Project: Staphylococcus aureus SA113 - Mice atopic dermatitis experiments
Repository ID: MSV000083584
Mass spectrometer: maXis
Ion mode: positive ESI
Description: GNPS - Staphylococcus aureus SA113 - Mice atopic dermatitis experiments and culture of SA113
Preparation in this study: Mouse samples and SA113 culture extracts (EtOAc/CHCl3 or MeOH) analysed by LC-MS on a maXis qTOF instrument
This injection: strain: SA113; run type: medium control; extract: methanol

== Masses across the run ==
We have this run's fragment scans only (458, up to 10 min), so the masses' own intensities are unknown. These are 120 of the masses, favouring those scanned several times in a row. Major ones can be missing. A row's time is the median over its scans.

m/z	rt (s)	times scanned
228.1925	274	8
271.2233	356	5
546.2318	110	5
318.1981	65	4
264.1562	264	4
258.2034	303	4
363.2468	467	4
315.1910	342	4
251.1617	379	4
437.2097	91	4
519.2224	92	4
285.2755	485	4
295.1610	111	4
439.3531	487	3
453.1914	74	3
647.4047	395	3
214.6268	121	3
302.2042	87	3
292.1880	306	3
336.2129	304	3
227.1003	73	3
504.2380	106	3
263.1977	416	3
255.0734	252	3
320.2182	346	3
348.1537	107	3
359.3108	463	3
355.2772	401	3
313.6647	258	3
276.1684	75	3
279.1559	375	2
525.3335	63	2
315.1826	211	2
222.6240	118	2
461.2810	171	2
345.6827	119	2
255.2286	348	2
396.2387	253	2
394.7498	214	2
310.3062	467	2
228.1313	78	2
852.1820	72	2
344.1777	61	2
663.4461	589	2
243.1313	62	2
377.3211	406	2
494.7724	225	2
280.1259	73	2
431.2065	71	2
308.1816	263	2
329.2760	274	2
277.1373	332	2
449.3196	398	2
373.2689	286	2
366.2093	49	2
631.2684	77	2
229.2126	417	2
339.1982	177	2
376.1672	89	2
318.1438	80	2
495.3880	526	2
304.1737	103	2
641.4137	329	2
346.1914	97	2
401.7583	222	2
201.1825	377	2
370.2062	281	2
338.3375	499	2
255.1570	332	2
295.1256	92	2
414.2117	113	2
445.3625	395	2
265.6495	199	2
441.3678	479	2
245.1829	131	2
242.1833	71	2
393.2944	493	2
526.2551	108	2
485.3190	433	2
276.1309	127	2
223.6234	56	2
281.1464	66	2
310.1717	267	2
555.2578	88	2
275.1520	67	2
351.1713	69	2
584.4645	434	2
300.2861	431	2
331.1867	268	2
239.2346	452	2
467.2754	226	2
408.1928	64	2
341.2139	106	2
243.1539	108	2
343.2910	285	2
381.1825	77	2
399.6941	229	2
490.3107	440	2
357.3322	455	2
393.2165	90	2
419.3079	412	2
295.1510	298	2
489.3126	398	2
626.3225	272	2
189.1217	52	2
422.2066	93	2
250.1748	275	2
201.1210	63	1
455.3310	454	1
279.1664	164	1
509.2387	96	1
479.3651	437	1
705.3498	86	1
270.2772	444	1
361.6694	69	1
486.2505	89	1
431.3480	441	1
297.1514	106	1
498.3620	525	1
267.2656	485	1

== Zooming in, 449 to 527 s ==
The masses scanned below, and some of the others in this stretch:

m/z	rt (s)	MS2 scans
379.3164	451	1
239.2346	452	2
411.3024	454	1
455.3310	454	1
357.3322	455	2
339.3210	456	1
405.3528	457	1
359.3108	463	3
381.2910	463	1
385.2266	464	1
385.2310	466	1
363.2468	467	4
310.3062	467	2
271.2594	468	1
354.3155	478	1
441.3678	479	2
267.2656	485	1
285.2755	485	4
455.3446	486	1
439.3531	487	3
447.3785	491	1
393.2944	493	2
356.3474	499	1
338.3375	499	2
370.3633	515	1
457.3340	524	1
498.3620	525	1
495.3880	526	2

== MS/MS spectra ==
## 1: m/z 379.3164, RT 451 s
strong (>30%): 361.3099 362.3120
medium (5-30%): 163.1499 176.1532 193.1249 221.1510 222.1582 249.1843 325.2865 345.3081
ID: Tentative composition C24H43O3+. Estimated probability 0.55.
Annotated peaks: 361.3099 C24H41O2+ loss of H2O; 325.2865 C24H37+ loss of 3 H2O; 249.1843 C16H25O2+ loss of C8H18O; 163.1499 C12H19+

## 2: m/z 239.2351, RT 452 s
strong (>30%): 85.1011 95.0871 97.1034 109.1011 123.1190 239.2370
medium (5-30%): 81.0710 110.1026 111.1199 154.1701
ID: C16H31O+; most likely C16H30O as [M+H]+. No structure assigned. Estimated probability 0.82.
Annotated peaks: 239.2370 C16H31O+ precursor; 109.1011 C8H13+ loss of C8H18O; 95.0871 C7H11+ loss of C9H20O; 85.1011 C6H13+ loss of C10H18O; 81.0710 C6H9+ loss of C10H22O

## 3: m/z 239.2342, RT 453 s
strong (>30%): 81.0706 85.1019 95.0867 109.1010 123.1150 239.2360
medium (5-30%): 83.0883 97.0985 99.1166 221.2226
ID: C16H31O+; most likely C16H32O2 as [M+H-H2O]+. No structure assigned. Estimated probability 0.85. Class: Fatty Acyls. A better scan would help confirm this.
Annotated peaks: 239.2360 C16H31O+ precursor; 109.1010 C8H13+ loss of C8H18O; 99.1166 C7H15+ loss of C9H16O; 95.0867 C7H11+ loss of C9H20O; 85.1019 C6H13+ loss of C10H18O; 81.0706 C6H9+ loss of C10H22O
Possible structures for C16H32O2 [M+H-H2O]+ (probability): Palmitic acid, CCCCCCCCCCCCCCCC(=O)O, p=0.42; 2,3-dimethyltetradecanoic acid, CCCCCCCCCCCC(C)C(C)C(=O)O, p=0.03; not listed, p=0.55

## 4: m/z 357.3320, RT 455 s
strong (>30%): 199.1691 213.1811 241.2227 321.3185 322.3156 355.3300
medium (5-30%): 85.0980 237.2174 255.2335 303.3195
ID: Tentative composition C22H45O3+. A better scan would help confirm this. Some main peaks are unassigned, so the spectrum may be mixed.

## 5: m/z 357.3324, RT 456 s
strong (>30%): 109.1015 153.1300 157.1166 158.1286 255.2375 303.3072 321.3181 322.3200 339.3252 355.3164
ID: Tentative composition C22H45O3+. Some main peaks are unassigned, so the spectrum may be mixed.

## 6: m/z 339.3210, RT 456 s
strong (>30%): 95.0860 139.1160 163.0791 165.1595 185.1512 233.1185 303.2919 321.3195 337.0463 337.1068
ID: Tentative composition C22H43O2+. The call may need more than this one scan. Some main peaks are unassigned, so the spectrum may be mixed.

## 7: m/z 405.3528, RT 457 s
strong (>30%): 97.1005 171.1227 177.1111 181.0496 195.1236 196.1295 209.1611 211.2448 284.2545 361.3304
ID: Tentative composition C23H49O5+.

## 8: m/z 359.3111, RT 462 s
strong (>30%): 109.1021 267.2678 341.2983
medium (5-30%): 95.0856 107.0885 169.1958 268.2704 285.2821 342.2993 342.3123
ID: Tentative composition C21H43O4+. Estimated probability 0.75.
Annotated peaks: 285.2821 C18H37O2+ loss of C3H6O2; 267.2678 C18H35O+ loss of C3H8O3; 169.1958 C12H25+ loss of C9H18O4; 109.1021 C8H13+; 95.0856 C7H11+

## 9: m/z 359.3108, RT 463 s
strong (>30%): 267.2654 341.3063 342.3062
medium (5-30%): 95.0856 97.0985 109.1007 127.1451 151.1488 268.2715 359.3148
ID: The ion is C21H43O4+. A better scan would help confirm this. Some main peaks are unassigned, so the spectrum may be mixed.

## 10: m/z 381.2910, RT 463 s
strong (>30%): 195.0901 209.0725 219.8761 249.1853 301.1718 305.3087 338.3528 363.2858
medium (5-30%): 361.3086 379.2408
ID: The ion is C21H42NaO4+. Another ion of the same compound would help confirm this.

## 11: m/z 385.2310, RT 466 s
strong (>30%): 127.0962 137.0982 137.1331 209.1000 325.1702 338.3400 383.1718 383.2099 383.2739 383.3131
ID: Tentative composition C22H34NaO4+. Another ion of the same compound would help confirm this.

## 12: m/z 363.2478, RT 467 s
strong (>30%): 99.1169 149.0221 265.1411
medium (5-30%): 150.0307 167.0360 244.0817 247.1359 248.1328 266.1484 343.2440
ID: Tentative composition C22H35O4+. Estimated probability 0.88. Class: Benzene and substituted derivatives. A better scan would help confirm this.
Annotated peaks: 247.1359 C15H19O3+ loss of C7H16O; 167.0360 C8H7O4+ loss of C14H28; 149.0221 C8H5O3+; 99.1169 C7H15+
Possible structures for C22H34O4 [M+H]+ (probability): Diheptyl phthalate, CCCCCCCOC(=O)c1ccccc1C(=O)OCCCCCCC, p=0.13; Diisoheptyl phthalate, CC(C)CCCCOC(=O)c1ccccc1C(=O)OCCCCC(C)C, p=0.06; not listed, p=0.81

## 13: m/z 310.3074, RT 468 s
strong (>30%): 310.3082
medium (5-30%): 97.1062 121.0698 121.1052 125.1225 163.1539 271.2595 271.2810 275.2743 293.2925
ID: Tentative composition C20H40NO+. A better scan would help confirm this.

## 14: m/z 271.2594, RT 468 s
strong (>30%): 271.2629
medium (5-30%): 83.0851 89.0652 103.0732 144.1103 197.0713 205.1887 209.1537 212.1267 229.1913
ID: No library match. No formula scored well.

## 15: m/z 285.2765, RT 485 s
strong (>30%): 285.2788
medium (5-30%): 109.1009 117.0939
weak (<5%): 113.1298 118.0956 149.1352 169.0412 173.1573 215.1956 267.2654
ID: Tentative composition C18H37O2+.

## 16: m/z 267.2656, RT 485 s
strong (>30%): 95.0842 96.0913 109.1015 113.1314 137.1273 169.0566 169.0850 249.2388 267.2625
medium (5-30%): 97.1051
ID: Tentative composition C18H35O+.

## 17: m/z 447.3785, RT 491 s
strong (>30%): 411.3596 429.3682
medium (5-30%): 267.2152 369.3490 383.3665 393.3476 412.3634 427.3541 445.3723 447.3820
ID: Tentative composition C29H51O3+. A better scan would help confirm this.

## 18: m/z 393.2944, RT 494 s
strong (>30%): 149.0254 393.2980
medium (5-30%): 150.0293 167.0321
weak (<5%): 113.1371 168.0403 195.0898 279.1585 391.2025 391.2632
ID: The ion is C22H42NaO4+. Another ion of the same compound would help confirm this.

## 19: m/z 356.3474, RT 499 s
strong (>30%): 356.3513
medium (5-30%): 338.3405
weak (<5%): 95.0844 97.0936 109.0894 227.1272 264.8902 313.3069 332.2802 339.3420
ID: Tentative composition C22H46NO2+. A better scan would help confirm this.

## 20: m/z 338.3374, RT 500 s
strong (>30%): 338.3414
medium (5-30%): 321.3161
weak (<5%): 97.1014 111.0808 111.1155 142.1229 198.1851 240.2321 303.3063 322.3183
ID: C22H44NO+; most likely C22H43NO as [M+H]+. No structure assigned. Estimated probability 0.96. Class: Fatty Acyls.
Annotated peaks: 338.3414 C22H44NO+ precursor; 321.3161 C22H41O+ loss of NH3; 303.3063 C22H39+ loss of H2O + NH3; 240.2321 C15H30NO+ loss of C7H14; 198.1851 C12H24NO+ loss of C10H20; 142.1229 C8H16NO+ loss of C14H28; 111.1155 C8H15+; 111.0808 C7H11O+; 97.1014 C7H13+

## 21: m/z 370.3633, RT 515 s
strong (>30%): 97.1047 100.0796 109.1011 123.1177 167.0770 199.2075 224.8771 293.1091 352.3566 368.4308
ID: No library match. No formula scored well. Precursor loses H2O to 352.3566. By mass alone: 123.1177 C9H15+.

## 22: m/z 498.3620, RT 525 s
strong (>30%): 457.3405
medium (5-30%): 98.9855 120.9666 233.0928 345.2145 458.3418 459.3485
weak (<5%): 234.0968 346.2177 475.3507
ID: Tentative composition C26H54NNaO4P+. Another ion of the same compound would help confirm this. Estimated probability 0.64.
Annotated peaks: 345.2145 C16H35NaO4P+ loss of C10H19N

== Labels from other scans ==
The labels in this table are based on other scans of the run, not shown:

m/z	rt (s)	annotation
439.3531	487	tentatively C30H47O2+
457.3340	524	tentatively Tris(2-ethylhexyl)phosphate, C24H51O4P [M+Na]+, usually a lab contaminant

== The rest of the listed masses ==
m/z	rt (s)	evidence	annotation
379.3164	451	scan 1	tentatively C24H43O3+
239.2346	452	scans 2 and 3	probably C16H30O [M+H]+
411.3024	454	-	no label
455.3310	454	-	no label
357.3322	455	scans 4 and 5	tentatively C22H45O3+ (the spectrum may be mixed)
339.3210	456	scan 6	tentatively C22H43O2+ (the spectrum may be mixed)
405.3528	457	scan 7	tentatively C23H49O5+
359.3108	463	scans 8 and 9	tentatively C21H43O4+
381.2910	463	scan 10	probably C21H42NaO4+
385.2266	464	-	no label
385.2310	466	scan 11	tentatively C22H34NaO4+
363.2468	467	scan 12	tentatively C22H35O4+
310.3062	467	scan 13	tentatively C20H40NO+
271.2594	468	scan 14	no label
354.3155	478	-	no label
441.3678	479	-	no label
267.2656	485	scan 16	tentatively C18H35O+
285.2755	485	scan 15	tentatively C18H37O2+
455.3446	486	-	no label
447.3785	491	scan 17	tentatively C29H51O3+
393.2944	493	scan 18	probably C22H42NaO4+
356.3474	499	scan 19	tentatively C22H46NO2+
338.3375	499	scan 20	probably C22H43NO [M+H]+
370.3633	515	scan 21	no label
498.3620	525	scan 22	tentatively C26H54NNaO4P+
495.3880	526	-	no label